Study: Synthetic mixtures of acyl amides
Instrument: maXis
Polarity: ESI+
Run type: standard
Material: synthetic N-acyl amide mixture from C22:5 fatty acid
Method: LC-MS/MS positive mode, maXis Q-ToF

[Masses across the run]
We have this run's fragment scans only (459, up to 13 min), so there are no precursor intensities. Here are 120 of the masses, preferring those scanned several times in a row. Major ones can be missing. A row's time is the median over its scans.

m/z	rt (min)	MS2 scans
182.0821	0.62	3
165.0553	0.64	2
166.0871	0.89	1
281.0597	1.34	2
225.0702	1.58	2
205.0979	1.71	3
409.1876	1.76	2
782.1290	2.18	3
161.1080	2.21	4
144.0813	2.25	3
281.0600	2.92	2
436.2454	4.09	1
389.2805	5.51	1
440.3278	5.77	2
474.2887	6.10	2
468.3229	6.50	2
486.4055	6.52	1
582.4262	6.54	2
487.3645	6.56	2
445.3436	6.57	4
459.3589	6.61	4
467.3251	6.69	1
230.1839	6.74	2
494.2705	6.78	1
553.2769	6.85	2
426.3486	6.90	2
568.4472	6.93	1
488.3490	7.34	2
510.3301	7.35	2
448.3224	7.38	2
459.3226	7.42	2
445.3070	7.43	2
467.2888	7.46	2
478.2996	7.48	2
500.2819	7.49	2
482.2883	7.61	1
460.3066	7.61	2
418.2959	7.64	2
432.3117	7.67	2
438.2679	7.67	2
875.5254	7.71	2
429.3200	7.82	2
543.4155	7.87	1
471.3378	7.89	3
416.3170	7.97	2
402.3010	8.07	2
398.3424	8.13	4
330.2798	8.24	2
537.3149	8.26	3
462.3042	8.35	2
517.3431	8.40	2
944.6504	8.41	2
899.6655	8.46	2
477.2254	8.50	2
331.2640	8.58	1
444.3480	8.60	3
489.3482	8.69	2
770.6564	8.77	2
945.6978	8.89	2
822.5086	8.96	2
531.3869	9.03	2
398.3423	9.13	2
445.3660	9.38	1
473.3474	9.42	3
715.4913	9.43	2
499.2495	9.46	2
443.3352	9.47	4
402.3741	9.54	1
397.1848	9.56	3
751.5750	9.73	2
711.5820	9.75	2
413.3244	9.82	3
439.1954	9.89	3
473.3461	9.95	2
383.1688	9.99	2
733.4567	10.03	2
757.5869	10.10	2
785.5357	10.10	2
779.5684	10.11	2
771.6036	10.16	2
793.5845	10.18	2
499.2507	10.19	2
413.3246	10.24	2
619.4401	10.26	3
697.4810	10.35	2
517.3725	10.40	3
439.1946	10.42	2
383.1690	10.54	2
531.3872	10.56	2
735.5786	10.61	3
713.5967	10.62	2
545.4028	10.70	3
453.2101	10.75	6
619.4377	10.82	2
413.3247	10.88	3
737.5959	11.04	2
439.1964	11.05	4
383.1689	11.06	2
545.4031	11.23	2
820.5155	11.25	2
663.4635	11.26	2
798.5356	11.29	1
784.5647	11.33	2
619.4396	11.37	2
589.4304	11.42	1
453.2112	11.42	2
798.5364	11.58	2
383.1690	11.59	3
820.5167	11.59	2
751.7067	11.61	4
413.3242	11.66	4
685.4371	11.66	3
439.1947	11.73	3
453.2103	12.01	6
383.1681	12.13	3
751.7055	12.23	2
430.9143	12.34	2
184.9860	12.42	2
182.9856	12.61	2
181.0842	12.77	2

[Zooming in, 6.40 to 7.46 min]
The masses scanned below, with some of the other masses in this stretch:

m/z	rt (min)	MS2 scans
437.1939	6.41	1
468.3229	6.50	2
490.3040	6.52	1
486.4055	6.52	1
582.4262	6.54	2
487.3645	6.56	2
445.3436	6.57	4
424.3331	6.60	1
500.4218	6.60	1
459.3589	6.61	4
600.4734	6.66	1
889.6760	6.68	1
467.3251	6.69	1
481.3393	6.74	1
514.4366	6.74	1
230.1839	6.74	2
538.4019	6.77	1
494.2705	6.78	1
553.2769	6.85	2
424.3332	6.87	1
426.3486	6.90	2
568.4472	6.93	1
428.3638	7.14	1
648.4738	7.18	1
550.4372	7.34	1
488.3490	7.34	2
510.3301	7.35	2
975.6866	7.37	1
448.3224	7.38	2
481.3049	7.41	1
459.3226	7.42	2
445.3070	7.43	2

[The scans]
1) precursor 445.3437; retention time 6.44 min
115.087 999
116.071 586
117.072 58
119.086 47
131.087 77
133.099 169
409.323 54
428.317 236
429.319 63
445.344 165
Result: C27H44N2O3, seen as [M+H]+: FA 22:5 amide of ornithine.
Fragment ions: m/z 115.087 C5H11N2O+ | m/z 116.071 C5H10NO2+ | m/z 119.086 C9H11+ | m/z 131.087 C10H11+ | m/z 133.099 C5H13N2O2+ | m/z 428.317 C27H42NO3+ (NH3 lost) | m/z 445.344 precursor

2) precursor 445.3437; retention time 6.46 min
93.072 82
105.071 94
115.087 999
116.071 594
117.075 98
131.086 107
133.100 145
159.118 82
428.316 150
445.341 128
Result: C27H44N2O3, seen as [M+H]+: FA 22:5 amide of ornithine. Double-bond position and branching are not determined.
Fragment ions: m/z 105.071 C8H9+ | m/z 115.087 C5H11N2O+ | m/z 116.071 C5H10NO2+ | m/z 131.086 C10H11+ | m/z 159.118 C12H15+ | m/z 428.316 C27H42NO3+ (NH3 lost) | m/z 445.341 precursor

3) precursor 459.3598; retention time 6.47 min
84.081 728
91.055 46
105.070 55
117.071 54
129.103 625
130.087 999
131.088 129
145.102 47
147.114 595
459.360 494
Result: The ion is C28H47N2O3+.
Fragment ions: m/z 84.081 C5H10N+ | m/z 91.055 C7H7+ | m/z 105.070 C8H9+ | m/z 117.071 C9H9+ | m/z 129.103 C6H13N2O+ | m/z 130.087 C6H12NO2+ | m/z 145.102 C11H13+ | m/z 147.114 C6H15N2O2+ | m/z 459.360 precursor

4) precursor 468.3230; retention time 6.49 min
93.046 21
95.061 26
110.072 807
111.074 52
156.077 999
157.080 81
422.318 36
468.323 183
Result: *NC(Cc1ncc[nH]1)C(=O)O with * = one 22:5 acyl chain, C28H41N3O3, [M+H]+ (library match).
Fragment ions: m/z 93.046 C5H5N2+ | m/z 95.061 C5H7N2+ | m/z 110.072 C5H8N3+ | m/z 156.077 C6H10N3O2+ | m/z 422.318 C27H40N3O+ (CH2O2 lost) | m/z 468.323 precursor

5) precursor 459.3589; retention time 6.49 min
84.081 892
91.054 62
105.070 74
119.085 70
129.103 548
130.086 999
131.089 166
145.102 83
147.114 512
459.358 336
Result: C28H47N2O3+; most likely C28H46N2O3 as [M+H]+. No structure assigned.
Fragment ions: m/z 84.081 C5H10N+ | m/z 91.054 C7H7+ | m/z 105.070 C8H9+ | m/z 129.103 C6H13N2O+ | m/z 130.086 C6H12NO2+ | m/z 145.102 C11H13+ | m/z 147.114 C6H15N2O2+ | m/z 459.358 precursor

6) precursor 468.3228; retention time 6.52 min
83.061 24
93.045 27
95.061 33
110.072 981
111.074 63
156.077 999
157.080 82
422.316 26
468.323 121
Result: Ion formula probably C28H42N3O3+. This ion alone may not settle the call.
Fragment ions: m/z 110.072 C5H8N3+ | m/z 156.077 C6H10N3O2+ | m/z 468.323 precursor

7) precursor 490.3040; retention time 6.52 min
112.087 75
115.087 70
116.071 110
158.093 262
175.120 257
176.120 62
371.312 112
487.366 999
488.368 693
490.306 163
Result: Elutes with scan 4, and together they fit one molecule, C28H41N3O3, as [M+H]+ there and [M+Na]+ here. Going by this scan only: Fragments with one fitting formula: 158.093 C6H12N3O2+, 116.071 C5H10NO2+, 115.087 C5H11N2O+, 112.087 C5H10N3+.

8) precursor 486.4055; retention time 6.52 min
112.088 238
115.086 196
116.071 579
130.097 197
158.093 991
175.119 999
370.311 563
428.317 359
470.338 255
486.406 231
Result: Ion formula probably C30H52N3O2+. A better scan would help confirm this.
Fragment ions: m/z 112.088 C5H10N3+ | m/z 115.086 C5H11N2O+ | m/z 116.071 C5H10NO2+ | m/z 130.097 C5H12N3O+ | m/z 158.093 C6H12N3O2+ | m/z 370.311 C25H40NO+ | m/z 486.406 precursor

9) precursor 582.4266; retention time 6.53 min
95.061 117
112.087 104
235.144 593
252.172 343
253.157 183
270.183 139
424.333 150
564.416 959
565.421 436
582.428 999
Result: Neutral losses: H2O to 564.416. Fragments with one fitting formula: 112.087 C5H10N3+, 95.061 C5H7N2+.

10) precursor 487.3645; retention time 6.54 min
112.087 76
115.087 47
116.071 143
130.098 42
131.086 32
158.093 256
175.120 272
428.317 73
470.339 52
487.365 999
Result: C28H47N4O3+; most likely C28H46N4O3 as [M+H]+. No structure assigned.
Fragment ions: m/z 112.087 C5H10N3+ | m/z 115.087 C5H11N2O+ | m/z 116.071 C5H10NO2+ | m/z 130.098 C5H12N3O+ | m/z 131.086 C10H11+ | m/z 158.093 C6H12N3O2+ | m/z 175.120 C6H15N4O2+ | m/z 428.317 C27H42NO3+ (CH5N3 lost) | m/z 470.339 C28H44N3O3+ (NH3 lost) | m/z 487.365 precursor

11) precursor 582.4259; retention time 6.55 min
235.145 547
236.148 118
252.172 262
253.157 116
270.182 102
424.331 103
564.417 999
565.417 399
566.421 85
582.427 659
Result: Neutral losses: H2O to 564.417.

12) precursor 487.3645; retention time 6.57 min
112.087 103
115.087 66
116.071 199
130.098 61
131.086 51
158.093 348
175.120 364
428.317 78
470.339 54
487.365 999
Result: C28H47N4O3+; most likely C28H46N4O3 as [M+H]+. No structure assigned.
Fragment ions: m/z 112.087 C5H10N3+ | m/z 115.087 C5H11N2O+ | m/z 116.071 C5H10NO2+ | m/z 130.098 C5H12N3O+ | m/z 131.086 C10H11+ | m/z 158.093 C6H12N3O2+ | m/z 175.120 C6H15N4O2+ | m/z 428.317 C27H42NO3+ (CH5N3 lost) | m/z 470.339 C28H44N3O3+ (NH3 lost) | m/z 487.365 precursor

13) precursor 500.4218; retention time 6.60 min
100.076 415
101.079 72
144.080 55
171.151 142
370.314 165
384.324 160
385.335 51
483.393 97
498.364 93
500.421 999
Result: Fragments with one fitting formula: 100.076 C5H10NO+.

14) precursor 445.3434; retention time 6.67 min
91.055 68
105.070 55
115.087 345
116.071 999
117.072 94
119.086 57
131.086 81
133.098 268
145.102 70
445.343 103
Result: [M+H]+ of FA 22:5 amide of ornithine, C27H44N2O3; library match, given at the level the spectrum supports. Double-bond position and branching are not determined.
Fragment ions: m/z 91.055 C7H7+ | m/z 105.070 C8H9+ | m/z 115.087 C5H11N2O+ | m/z 116.071 C5H10NO2+ | m/z 119.086 C9H11+ | m/z 131.086 C10H11+ | m/z 133.098 C5H13N2O2+ | m/z 145.102 C11H13+ | m/z 445.343 precursor

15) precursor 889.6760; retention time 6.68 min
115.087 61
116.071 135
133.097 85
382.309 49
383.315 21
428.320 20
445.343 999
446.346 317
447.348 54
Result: Possibly a dimer of the ion at 445.343. Fragments with one fitting formula: 133.097 C5H13N2O2+, 116.071 C5H10NO2+, 115.087 C5H11N2O+.

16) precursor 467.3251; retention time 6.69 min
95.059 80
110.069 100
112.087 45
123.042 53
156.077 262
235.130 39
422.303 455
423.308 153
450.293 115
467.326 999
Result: The ion is C27H44N2NaO3+. This ion alone may not settle the call.

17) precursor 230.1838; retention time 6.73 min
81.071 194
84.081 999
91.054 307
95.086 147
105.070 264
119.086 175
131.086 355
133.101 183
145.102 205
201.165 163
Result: Unknown.

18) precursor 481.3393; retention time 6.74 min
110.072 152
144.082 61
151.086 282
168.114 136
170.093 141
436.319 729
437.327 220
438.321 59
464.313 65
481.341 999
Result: C28H46N2NaO3+; most likely C28H46N2O3 as [M+Na]+. No structure assigned. This ion alone may not settle the call.
Fragment ions: m/z 144.082 C10H10N+ | m/z 151.086 C8H11N2O+ | m/z 436.319 C27H43NNaO2+ (CH3NO lost) | m/z 437.327 C27H44NNaO2+• | m/z 481.341 precursor

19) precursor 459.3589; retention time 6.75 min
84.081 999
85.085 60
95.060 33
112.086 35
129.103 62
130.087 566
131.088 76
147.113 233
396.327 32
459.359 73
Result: C28H47N2O3+; most likely C28H46N2O3 as [M+H]+. No structure assigned. Likely class: Carboxylic acids and derivatives.
Fragment ions: m/z 84.081 C5H10N+ | m/z 129.103 C6H13N2O+ | m/z 130.087 C6H12NO2+ | m/z 147.113 C6H15N2O2+ | m/z 459.359 precursor

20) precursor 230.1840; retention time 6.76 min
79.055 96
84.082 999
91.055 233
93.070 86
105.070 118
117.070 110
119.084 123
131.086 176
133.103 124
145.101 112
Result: Unassigned.

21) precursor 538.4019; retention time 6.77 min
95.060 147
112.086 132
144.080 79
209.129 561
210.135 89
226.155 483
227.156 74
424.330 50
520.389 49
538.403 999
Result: Ion formula probably C33H52N3O3+.
Fragment ions: m/z 95.060 C5H7N2+ | m/z 112.086 C5H10N3+ | m/z 209.129 C11H17N2O2+ | m/z 226.155 C11H20N3O2+ | m/z 538.403 precursor

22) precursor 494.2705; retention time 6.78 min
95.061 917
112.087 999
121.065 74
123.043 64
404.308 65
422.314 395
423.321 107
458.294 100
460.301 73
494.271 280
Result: Fragments with one fitting formula: 121.065 C8H9O+, 112.087 C5H10N3+, 95.061 C5H7N2+.

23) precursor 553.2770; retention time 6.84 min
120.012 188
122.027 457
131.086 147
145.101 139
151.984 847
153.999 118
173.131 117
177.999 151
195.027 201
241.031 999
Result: Fragments with one fitting formula: 131.086 C10H11+.

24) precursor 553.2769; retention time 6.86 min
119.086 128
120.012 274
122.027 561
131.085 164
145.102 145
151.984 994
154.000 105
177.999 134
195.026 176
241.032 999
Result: Fragments with one fitting formula: 145.102 C11H13+, 119.086 C9H11+.

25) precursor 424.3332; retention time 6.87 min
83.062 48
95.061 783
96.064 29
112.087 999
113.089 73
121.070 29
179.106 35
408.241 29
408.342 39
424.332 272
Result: C27H42N3O+; most likely C27H41N3O as [M+H]+. No structure assigned.
Fragment ions: m/z 95.061 C5H7N2+ | m/z 112.087 C5H10N3+ | m/z 424.332 precursor

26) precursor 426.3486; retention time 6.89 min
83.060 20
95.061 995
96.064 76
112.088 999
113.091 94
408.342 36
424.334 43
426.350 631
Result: C27H44N3O+; most likely C27H43N3O as [M+H]+. No structure assigned. Likely class: Fatty Acyls.
Fragment ions: m/z 95.061 C5H7N2+ | m/z 112.088 C5H10N3+ | m/z 426.350 precursor

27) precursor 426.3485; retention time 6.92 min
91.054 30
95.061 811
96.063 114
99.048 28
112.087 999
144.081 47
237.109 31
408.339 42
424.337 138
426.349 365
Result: C27H44N3O+; most likely C27H43N3O as [M+H]+. No structure assigned.
Fragment ions: m/z 95.061 C5H7N2+ | m/z 112.087 C5H10N3+ | m/z 144.081 C10H10N+ | m/z 408.339 C27H42N3+ (H2O lost) | m/z 426.349 precursor

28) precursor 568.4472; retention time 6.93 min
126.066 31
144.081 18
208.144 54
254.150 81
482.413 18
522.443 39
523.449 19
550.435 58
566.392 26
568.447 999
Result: Neutral losses: CH2O2 to 522.443. Fragments with one fitting formula: 144.081 C10H10N+.

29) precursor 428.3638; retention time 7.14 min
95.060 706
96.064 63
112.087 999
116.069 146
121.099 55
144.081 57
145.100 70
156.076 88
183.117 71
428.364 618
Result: C27H46N3O+; most likely C27H45N3O as [M+H]+. No structure assigned.
Fragment ions: m/z 95.060 C5H7N2+ | m/z 112.087 C5H10N3+ | m/z 144.081 C10H10N+ | m/z 183.117 C14H15+ | m/z 428.364 precursor

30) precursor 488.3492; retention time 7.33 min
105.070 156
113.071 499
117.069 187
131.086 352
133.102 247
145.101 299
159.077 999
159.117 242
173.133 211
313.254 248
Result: The ion is C28H46N3O4+.
Fragment ions: m/z 105.070 C8H9+ | m/z 113.071 C5H9N2O+ | m/z 117.069 C9H9+ | m/z 131.086 C10H11+ | m/z 133.102 C10H13+ | m/z 145.101 C11H13+ | m/z 159.077 C6H11N2O3+ | m/z 159.117 C12H15+ | m/z 173.133 C13H17+ | m/z 313.254 C22H33O+

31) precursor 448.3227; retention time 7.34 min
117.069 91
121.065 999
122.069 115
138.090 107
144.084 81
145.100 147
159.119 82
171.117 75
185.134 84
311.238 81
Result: Ion formula probably C30H42NO2+.
Fragment ions: m/z 117.069 C9H9+ | m/z 121.065 C8H9O+ | m/z 171.117 C13H15+ | m/z 185.134 C14H17+ | m/z 311.238 C22H31O+

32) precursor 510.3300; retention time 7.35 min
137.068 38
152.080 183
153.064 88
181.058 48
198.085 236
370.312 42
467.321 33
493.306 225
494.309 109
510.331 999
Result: C28H45N3NaO4+; most likely C28H45N3O4 as [M+Na]+. No structure assigned. This ion alone may not settle the call.
Fragment ions: m/z 152.080 C5H11N3NaO+ | m/z 153.064 C5H10N2NaO2+ | m/z 181.058 C6H10N2NaO3+ | m/z 198.085 C6H13N3NaO3+ | m/z 370.312 C25H40NO+ | m/z 493.306 C28H42N2NaO4+ (NH3 lost)

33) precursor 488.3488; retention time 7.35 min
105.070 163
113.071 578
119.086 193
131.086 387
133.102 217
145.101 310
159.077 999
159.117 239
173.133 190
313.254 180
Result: Comes out with scan 32, and together they fit one molecule, C28H45N3O4, as [M+Na]+ there and [M+H]+ here. So this ion is probably C28H46N3O4+.
Fragment ions: m/z 105.070 C8H9+ | m/z 113.071 C5H9N2O+ | m/z 119.086 C9H11+ | m/z 131.086 C10H11+ | m/z 133.102 C10H13+ | m/z 145.101 C11H13+ | m/z 159.077 C6H11N2O3+ | m/z 159.117 C12H15+ | m/z 173.133 C13H17+ | m/z 313.254 C22H33O+

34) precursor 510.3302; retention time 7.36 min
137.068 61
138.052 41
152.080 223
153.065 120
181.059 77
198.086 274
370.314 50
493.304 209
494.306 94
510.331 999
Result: C28H45N3NaO4+; most likely C28H45N3O4 as [M+Na]+. No structure assigned. This ion alone may not settle the call.
Fragment ions: m/z 137.068 C5H10N2NaO+ | m/z 152.080 C5H11N3NaO+ | m/z 153.065 C5H10N2NaO2+ | m/z 181.059 C6H10N2NaO3+ | m/z 198.086 C6H13N3NaO3+ | m/z 493.304 C28H42N2NaO4+ (NH3 lost) | m/z 510.331 precursor

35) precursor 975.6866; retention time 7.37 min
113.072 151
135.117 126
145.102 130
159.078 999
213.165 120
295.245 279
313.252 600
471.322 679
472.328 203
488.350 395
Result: Elutes with scan 32, and together they fit one molecule, C28H45N3O4, as [M+Na]+ there and [2M+H]+ here. Without that clue: Fragments with one fitting formula: 135.117 C10H15+, 113.072 C5H9N2O+.

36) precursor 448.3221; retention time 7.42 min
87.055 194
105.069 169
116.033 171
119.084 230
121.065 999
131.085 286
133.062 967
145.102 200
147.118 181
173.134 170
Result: The ion is C30H42NO2+.
Fragment ions: m/z 121.065 C8H9O+ | m/z 131.085 C10H11+ | m/z 145.102 C11H13+ | m/z 147.118 C11H15+ | m/z 173.134 C13H17+

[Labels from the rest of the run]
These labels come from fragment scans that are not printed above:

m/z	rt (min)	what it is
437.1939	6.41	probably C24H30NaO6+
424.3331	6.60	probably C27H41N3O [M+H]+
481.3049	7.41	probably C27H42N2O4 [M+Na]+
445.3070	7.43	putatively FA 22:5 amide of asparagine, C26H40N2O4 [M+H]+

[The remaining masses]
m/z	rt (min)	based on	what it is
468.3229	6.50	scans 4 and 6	probably C28H41N3O3 [M+H]+
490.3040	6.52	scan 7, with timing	probably [M+Na]+ of the molecule that gives 468.3229 (C28H41N3O3)
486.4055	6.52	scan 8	tentatively C30H52N3O2+
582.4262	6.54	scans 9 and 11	not assigned
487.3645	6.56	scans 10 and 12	probably C28H46N4O3 [M+H]+
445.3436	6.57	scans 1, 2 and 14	putatively FA 22:5 amide of ornithine, C27H44N2O3 [M+H]+
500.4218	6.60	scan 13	not assigned
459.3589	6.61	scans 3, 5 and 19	probably C28H46N2O3 [M+H]+
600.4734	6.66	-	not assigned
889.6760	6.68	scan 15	not assigned
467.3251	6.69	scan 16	probably C27H44N2NaO3+
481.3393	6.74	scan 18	probably C28H46N2O3 [M+Na]+
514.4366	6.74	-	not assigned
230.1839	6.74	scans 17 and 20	not assigned
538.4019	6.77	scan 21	tentatively C33H52N3O3+
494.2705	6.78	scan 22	not assigned
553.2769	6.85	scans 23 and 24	not assigned
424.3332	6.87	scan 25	probably C27H41N3O [M+H]+
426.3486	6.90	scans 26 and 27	probably C27H43N3O [M+H]+
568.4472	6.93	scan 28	not assigned
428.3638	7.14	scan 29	probably C27H45N3O [M+H]+
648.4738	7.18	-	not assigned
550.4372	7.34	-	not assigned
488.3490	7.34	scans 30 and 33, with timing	probably [M+H]+ of the molecule that gives 510.3301 (C28H45N3O4)
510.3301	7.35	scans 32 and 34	probably C28H45N3O4 [M+Na]+
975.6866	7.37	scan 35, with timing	probably [2M+H]+ of the molecule that gives 510.3301 (C28H45N3O4)
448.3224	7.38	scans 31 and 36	tentatively C30H42NO2+
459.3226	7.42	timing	probably [M+H]+ of the molecule that gives 481.3049 (C27H42N2O4)

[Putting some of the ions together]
- At 6.50 min, 2 masses probably come from one molecule, C28H41N3O3: 468.3229 [M+H]+ and 490.3040 [M+Na]+.
- At 7.35 min, 3 masses probably come from one molecule, C28H45N3O4: 510.3301 [M+Na]+, 488.3490 [M+H]+ and 975.6866 [2M+H]+.
- At 7.41 min, 2 masses probably come from one molecule, C27H42N2O4: 481.3049 [M+Na]+ and 459.3226 [M+H]+.